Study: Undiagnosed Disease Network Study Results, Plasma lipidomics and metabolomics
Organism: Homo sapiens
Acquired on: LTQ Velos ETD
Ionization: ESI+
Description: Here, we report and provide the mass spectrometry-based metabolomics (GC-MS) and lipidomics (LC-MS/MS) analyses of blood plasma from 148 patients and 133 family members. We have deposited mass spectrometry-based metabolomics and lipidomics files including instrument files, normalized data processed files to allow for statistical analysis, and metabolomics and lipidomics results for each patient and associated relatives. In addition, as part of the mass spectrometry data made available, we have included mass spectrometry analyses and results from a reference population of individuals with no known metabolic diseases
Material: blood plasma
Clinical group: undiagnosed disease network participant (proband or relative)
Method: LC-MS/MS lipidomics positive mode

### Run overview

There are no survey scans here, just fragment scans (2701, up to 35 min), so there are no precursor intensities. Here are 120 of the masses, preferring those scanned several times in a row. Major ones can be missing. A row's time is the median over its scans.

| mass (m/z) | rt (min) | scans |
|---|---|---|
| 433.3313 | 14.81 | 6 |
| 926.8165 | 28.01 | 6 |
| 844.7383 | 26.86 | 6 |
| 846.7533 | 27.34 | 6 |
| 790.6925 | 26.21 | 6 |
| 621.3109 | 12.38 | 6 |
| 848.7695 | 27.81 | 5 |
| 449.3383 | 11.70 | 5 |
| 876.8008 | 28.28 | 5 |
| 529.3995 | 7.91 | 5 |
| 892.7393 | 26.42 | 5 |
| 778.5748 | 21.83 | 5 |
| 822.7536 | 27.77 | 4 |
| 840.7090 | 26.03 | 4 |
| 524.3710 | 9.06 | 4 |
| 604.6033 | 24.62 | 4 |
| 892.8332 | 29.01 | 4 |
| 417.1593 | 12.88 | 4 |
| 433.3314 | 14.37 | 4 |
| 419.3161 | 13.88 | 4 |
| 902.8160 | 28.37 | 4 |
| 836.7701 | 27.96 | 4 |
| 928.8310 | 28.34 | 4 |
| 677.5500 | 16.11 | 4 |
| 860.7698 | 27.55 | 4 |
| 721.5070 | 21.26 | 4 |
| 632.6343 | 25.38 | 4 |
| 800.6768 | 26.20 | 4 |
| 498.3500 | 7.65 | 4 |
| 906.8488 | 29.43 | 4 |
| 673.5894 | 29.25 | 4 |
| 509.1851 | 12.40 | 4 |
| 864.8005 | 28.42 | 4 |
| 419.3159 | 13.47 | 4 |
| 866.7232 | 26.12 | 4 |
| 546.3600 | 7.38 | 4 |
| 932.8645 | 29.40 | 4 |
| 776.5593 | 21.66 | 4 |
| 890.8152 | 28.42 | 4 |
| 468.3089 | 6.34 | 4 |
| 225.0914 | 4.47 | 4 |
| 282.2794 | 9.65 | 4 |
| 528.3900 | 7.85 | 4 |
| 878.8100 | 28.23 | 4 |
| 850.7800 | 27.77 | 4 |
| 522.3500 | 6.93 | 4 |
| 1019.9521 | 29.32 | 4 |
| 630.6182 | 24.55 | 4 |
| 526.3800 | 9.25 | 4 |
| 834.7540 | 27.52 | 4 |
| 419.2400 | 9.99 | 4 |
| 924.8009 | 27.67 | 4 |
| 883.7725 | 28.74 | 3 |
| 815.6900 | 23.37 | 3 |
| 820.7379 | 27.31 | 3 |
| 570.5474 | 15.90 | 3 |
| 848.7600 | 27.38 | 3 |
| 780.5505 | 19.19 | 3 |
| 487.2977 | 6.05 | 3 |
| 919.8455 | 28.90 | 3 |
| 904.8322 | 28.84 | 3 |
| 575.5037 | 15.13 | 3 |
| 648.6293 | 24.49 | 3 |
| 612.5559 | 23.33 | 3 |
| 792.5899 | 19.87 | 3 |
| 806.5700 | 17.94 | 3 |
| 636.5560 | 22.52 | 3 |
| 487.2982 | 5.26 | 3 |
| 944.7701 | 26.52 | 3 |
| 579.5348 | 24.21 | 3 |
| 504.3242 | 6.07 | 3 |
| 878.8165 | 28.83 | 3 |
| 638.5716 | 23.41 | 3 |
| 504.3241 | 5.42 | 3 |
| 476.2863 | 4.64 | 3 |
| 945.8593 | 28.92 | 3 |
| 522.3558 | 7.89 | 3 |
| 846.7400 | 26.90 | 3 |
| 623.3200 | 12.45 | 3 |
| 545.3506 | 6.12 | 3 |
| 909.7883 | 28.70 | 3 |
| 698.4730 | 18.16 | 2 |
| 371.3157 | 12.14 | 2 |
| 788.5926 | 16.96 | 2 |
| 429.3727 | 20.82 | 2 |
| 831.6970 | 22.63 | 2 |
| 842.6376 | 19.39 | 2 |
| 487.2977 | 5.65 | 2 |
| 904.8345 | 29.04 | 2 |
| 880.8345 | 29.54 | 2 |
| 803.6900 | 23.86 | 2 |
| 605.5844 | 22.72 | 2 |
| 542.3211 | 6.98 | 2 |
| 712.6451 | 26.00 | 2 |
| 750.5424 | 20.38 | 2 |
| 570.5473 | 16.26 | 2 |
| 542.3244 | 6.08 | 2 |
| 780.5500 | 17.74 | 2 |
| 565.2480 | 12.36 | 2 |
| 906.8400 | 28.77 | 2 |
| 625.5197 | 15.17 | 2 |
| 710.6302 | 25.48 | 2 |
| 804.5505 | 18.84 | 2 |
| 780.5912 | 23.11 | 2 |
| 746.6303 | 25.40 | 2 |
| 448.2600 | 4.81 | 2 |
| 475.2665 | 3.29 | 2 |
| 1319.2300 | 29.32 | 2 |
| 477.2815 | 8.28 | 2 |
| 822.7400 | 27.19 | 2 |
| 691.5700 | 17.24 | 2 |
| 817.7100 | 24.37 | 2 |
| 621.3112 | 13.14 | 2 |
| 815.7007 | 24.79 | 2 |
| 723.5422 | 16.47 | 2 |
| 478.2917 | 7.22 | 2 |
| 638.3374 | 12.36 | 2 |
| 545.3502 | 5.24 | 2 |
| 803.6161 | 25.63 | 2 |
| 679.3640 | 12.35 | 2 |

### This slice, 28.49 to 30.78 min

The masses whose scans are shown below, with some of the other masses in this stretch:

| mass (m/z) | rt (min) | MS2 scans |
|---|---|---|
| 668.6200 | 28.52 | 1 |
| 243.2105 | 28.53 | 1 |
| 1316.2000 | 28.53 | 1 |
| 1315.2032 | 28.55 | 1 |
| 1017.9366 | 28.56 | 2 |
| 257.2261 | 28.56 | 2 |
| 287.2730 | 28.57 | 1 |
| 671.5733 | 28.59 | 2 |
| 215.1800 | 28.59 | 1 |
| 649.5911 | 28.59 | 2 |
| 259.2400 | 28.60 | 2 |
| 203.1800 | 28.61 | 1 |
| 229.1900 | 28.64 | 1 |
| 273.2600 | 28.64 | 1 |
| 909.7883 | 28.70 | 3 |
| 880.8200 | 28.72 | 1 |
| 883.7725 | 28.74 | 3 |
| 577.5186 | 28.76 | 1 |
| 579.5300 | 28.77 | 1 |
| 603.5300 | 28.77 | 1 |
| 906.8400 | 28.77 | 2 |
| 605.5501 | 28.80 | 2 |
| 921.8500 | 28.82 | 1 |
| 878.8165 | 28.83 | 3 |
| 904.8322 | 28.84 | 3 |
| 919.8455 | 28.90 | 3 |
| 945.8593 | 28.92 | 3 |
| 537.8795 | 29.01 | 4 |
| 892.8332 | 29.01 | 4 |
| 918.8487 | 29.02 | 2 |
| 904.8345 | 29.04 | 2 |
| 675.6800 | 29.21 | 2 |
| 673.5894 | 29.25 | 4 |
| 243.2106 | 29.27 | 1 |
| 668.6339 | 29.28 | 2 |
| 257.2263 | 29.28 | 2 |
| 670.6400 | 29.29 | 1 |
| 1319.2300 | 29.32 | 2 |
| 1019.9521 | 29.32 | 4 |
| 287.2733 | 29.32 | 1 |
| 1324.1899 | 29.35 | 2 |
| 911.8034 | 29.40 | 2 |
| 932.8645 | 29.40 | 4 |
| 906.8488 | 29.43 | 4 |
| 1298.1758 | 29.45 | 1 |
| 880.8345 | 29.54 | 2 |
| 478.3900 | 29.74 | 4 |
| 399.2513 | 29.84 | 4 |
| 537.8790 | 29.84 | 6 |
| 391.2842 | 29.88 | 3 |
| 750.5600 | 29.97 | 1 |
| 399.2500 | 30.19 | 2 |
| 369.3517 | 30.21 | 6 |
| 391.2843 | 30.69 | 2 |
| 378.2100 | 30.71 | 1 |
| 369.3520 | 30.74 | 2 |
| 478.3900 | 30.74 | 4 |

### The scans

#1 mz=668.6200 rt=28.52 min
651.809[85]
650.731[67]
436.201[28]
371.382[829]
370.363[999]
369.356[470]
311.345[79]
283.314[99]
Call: Ion formula probably C41H82NO5+. A better scan would help confirm this.

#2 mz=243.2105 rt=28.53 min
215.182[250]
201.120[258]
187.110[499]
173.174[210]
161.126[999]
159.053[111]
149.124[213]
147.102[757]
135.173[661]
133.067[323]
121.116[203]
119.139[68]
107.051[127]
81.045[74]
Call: The ion is C18H27+. A better scan would help confirm this. Much of the strong signal is not assigned to this ion.

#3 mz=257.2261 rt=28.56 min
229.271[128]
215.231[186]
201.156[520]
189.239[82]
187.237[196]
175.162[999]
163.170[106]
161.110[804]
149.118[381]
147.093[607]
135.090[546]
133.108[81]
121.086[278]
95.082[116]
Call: The ion is C19H29+. A better scan would help confirm this. Much of the strong signal is not assigned to this ion.

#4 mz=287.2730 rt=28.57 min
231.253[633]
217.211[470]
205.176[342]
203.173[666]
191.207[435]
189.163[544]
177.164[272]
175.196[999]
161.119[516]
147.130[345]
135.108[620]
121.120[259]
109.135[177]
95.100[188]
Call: The ion is C21H35+. A better scan would help confirm this. Much of the strong signal is not assigned to this ion.

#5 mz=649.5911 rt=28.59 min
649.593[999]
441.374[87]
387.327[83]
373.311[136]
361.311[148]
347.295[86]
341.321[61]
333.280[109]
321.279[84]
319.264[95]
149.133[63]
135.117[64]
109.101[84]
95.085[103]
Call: Tentatively the lipid CE 18:2 (C45H76O2, [M+H]+).
Peaks: 95.085 C7H11+; 109.101 C8H13+; 135.117 C10H15+; 149.133 C11H17+; 319.264 C21H35O2+; 321.279 C21H37O2+; 333.280 C22H37O2+; 341.321 C25H41+; 347.295 C23H39O2+; 361.311 C24H41O2+; 373.311 C25H41O2+; 387.327 C26H43O2+; 441.374 C30H49O2+; 649.593 C45H77O2+ precursor

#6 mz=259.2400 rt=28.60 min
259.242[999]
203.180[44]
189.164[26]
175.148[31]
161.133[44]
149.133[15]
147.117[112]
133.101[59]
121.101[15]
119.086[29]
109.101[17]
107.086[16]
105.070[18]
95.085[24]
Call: Low-mass fragments fit 109.101 C8H13+, 95.085 C7H11+.

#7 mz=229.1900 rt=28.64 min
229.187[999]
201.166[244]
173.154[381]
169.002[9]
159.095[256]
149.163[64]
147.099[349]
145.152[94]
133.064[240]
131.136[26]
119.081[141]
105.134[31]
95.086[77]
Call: Low-mass fragments fit 173.154 C10H21O2+, 119.081 C4H11N2O2+, 95.086 C7H11+.

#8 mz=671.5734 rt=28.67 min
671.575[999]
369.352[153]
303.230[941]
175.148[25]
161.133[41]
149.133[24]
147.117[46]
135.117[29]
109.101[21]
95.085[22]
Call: Elutes with scan 5, and the two masses fit one molecule, C45H76O2, as [M+H]+ there and [M+Na]+ here. Level 3: C45H76O2 | [M+Na]+ | CE 18:2 or isomer.
Peaks: 161.133 C12H17+; 303.230 C18H32NaO2+; 369.352 C27H45+; 671.575 C45H76NaO2+ precursor

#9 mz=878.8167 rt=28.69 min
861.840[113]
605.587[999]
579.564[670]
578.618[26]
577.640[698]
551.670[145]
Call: Ion formula probably C55H108NO6+.

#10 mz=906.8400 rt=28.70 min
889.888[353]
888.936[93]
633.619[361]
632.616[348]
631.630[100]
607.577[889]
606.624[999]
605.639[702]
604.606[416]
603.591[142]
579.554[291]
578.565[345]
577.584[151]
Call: Ion formula probably C57H110NO6+. The selected precursor is its M+2 isotope peak.

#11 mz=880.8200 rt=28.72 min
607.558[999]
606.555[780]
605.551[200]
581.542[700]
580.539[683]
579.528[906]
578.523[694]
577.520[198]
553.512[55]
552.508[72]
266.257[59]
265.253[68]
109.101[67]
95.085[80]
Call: Ion formula probably C55H108NO6+. The selected precursor is its M+2 isotope peak.

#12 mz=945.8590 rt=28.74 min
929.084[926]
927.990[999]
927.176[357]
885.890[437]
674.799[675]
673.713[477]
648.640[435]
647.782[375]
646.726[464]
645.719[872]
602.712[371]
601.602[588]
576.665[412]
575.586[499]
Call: Ion formula probably C59H113N2O6+. Another ion of the same compound would help confirm this.

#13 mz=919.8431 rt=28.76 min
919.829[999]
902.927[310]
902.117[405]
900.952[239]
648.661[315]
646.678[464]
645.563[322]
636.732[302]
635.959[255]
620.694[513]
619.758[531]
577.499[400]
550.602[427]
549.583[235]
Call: Ion formula probably C57H111N2O6+. Another ion of the same compound would help confirm this.

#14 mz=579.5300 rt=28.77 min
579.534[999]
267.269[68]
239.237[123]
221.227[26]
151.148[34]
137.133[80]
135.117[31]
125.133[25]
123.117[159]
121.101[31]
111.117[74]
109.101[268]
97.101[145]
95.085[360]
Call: Low-mass fragments fit 151.148 C11H19+, 137.133 C10H17+, 135.117 C10H15+, 125.133 C9H17+, 123.117 C9H15+, 121.101 C9H13+, 111.117 C8H15+, 109.101 C8H13+, 97.101 C7H13+, 95.085 C7H11+.

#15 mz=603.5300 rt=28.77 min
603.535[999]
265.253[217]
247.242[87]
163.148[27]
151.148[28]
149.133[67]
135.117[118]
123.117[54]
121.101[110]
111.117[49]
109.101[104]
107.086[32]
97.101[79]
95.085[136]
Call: Low-mass fragments fit 163.148 C12H19+, 151.148 C11H19+, 149.133 C11H17+, 135.117 C10H15+, 123.117 C9H15+, 121.101 C9H13+, 111.117 C8H15+, 109.101 C8H13+, 107.086 C8H11+, 97.101 C7H13+, 95.085 C7H11+.

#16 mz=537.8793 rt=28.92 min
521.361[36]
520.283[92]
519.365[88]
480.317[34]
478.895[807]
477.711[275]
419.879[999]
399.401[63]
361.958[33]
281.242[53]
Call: Likely inorganic or metal-containing ion. A better scan would help confirm this.

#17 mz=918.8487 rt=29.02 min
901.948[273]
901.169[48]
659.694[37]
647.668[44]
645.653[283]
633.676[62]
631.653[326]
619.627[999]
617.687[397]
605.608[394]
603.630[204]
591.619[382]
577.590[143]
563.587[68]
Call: Ion formula probably C58H112NO6+. Class: Glycerolipids.
Peaks: 577.590 C39H77O2+; 645.653 C44H85O2+; 647.668 C44H87O2+

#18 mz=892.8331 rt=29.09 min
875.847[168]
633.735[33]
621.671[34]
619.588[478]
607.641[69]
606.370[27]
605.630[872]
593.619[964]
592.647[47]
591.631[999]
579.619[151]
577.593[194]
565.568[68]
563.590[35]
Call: Ion formula probably C56H110NO6+.

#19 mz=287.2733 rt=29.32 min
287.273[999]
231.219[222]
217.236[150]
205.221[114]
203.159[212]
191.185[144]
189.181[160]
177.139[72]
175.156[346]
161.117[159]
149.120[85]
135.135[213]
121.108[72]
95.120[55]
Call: The ion is C21H35+. A better scan would help confirm this. Much of the strong signal is not assigned to this ion.

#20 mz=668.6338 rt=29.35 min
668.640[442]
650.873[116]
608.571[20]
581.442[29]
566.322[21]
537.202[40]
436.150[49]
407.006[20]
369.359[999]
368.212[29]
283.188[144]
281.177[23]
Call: The ion is C45H82NO2+. Class: Steroids and steroid derivatives.

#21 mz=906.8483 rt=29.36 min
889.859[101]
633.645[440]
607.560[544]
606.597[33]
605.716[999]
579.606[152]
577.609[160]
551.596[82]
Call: The ion is C57H112NO6+.

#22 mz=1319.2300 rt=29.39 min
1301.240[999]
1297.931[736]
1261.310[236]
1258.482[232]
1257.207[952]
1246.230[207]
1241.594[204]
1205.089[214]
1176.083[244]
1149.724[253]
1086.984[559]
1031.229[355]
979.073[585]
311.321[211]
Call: The ion is C90H160NO4+. Another ion of the same compound would help confirm this.

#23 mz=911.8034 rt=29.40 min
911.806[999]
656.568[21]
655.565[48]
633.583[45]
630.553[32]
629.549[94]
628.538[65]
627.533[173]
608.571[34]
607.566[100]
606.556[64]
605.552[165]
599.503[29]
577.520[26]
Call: C57H108NaO6+; most likely C57H108O6 as [M+Na]+. No structure assigned. Class: Glycerolipids.
Peaks: 577.520 C37H69O4+; 599.503 C37H68NaO4+; 605.552 C39H73O4+; 627.533 C39H72NaO4+; 633.583 C41H77O4+; 655.565 C41H76NaO4+; 911.806 C57H108NaO6+ precursor

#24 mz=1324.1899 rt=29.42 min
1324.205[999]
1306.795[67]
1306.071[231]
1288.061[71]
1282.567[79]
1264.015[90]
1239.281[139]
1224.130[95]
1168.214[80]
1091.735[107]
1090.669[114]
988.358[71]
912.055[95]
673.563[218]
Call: Ion formula probably C90H156NaO4+. Another ion of the same compound would help confirm this.

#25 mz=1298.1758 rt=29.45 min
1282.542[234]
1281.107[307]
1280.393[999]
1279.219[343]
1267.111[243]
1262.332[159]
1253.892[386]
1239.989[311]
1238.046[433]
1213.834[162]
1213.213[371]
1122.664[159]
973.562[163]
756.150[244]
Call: Ion formula probably C90H153O4+. Another ion of the same compound would help confirm this.

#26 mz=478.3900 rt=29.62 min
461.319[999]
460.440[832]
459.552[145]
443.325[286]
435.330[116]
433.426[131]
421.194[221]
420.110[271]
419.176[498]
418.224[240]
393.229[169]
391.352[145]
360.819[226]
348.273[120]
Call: Ion formula probably C29H52NO4+. A better scan would help confirm this.

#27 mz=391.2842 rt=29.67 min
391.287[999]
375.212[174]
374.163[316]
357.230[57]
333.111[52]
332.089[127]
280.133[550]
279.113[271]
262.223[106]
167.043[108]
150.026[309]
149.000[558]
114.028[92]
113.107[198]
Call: The ion is C24H39O4+. A better scan would help confirm this. Much of the strong signal is not assigned to this ion.

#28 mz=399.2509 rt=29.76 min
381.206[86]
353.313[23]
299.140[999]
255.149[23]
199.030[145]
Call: The ion is C18H40O7P+. A better scan would help confirm this. Much of the strong signal is not assigned to this ion.

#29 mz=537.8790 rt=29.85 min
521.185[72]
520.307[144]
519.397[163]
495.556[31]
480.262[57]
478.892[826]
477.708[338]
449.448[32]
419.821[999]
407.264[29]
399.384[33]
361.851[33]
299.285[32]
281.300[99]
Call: Likely inorganic or metal-containing ion.

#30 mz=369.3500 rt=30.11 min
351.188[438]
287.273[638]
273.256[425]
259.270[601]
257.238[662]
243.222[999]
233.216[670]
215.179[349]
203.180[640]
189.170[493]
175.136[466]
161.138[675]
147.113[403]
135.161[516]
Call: Low-mass fragments fit 147.113 C6H15N2O2+.

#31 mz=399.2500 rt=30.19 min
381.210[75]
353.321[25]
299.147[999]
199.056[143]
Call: The ion is C18H40O7P+. A better scan would help confirm this. Much of the strong signal is not assigned to this ion.

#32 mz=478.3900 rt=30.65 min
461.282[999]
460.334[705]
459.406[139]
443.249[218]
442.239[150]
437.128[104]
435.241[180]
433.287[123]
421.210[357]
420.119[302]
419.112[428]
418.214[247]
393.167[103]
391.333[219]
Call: Ion formula probably C29H52NO4+. A better scan would help confirm this.

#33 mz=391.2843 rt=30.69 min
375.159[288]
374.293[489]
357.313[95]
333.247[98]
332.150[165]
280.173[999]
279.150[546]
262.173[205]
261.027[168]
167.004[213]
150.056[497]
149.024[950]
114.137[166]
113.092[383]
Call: Ion formula probably C24H39O4+. Much of the strong signal is not assigned to this ion.

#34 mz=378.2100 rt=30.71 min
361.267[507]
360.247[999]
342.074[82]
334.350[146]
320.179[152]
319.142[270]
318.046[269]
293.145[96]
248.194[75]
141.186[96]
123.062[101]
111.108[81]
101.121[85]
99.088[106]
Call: Ion formula probably C17H32NO8+. A better scan would help confirm this.

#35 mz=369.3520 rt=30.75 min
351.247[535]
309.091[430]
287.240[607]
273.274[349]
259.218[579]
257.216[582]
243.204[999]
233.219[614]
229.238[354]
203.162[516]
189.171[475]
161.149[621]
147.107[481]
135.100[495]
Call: Ion formula probably C27H45+. A better scan would help confirm this.

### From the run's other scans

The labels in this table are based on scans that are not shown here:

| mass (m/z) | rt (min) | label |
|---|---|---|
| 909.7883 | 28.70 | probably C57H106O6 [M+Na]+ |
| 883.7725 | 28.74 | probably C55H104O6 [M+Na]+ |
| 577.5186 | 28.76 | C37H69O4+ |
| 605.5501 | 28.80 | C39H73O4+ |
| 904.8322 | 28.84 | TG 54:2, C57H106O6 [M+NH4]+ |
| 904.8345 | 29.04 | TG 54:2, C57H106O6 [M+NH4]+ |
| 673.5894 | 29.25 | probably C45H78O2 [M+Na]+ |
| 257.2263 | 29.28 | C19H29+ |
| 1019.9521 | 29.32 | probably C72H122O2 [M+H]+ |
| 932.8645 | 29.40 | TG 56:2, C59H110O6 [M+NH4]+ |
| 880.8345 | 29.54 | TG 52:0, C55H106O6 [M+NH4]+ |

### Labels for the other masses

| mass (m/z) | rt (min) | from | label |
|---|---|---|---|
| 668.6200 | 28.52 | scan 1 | tentatively C41H82NO5+ |
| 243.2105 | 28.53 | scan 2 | probably C18H27+ (the spectrum may be mixed) |
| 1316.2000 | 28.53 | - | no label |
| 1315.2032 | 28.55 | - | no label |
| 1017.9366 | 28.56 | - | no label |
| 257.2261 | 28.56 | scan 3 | probably C19H29+ (the spectrum may be mixed) |
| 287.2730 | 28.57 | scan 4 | probably C21H35+ (the spectrum may be mixed) |
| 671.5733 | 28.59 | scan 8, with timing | probably [M+Na]+ of the molecule that gives 649.5911 (tentatively CE 18:2) |
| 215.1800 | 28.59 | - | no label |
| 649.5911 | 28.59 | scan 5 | tentatively CE 18:2, C45H76O2 [M+H]+ |
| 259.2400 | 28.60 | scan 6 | no label |
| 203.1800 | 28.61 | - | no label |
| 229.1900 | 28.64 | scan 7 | no label |
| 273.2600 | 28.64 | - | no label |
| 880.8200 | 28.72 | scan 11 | perhaps an isotope peak of C55H108NO6+ |
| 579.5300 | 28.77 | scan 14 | no label |
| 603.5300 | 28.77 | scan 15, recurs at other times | no label (perhaps background, or a peak's tail) |
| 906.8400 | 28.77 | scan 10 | perhaps an isotope peak of C57H110NO6+ |
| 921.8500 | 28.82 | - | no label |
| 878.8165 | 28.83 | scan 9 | tentatively C55H108NO6+ |
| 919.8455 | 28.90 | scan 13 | tentatively C57H111N2O6+ |
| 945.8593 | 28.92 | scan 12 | tentatively C59H113N2O6+ |
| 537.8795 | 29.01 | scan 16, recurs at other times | probably an inorganic or metal-containing ion (perhaps background, or a peak's tail) |
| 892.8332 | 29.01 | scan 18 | tentatively C56H110NO6+ |
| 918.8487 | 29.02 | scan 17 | tentatively C58H112NO6+ |
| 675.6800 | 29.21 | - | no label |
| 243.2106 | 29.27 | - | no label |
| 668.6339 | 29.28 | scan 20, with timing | probably [M+NH4]+ of the molecule that gives 673.5894 (C45H78O2) |
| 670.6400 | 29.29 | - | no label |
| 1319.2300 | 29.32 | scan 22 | probably C90H160NO4+ |
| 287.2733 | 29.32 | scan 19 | probably C21H35+ (the spectrum may be mixed) |
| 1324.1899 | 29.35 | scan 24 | tentatively C90H156NaO4+ |
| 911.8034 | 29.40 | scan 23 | probably C57H108O6 [M+Na]+ |
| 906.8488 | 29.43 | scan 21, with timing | probably [M+NH4]+ of the molecule that gives 911.8034 (C57H108O6) |
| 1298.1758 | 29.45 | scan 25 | tentatively C90H153O4+ |
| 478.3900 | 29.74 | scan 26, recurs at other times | tentatively C29H52NO4+ (perhaps background, or a peak's tail) |
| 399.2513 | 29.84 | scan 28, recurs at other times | probably C18H40O7P+ (the spectrum may be mixed) (perhaps background, or a peak's tail) |
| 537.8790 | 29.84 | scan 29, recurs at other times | probably an inorganic or metal-containing ion (perhaps background, or a peak's tail) |
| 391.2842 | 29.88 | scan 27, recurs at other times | probably C24H39O4+ (the spectrum may be mixed) (perhaps background, or a peak's tail) |
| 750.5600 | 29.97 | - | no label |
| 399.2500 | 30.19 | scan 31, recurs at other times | probably C18H40O7P+ (the spectrum may be mixed) (perhaps background, or a peak's tail) |
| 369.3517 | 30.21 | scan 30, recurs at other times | no label (perhaps background, or a peak's tail) |
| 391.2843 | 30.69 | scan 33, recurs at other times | tentatively C24H39O4+ (the spectrum may be mixed) (perhaps background, or a peak's tail) |
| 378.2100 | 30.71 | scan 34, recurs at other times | tentatively C17H32NO8+ (perhaps background, or a peak's tail) |
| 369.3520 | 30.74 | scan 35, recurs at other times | tentatively C27H45+ (perhaps background, or a peak's tail) |
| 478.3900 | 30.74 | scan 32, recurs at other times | tentatively C29H52NO4+ (perhaps background, or a peak's tail) |

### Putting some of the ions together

- At 28.59 min, 2 masses probably come from one molecule, tentatively CE 18:2 (C45H76O2): 649.5911 [M+H]+ and 671.5733 [M+Na]+.
- At 29.25 min, 2 masses probably come from one molecule, C45H78O2: 673.5894 [M+Na]+ and 668.6339 [M+NH4]+.
- At 29.40 min, 2 masses probably come from one molecule, C57H108O6: 911.8034 [M+Na]+ and 906.8488 [M+NH4]+.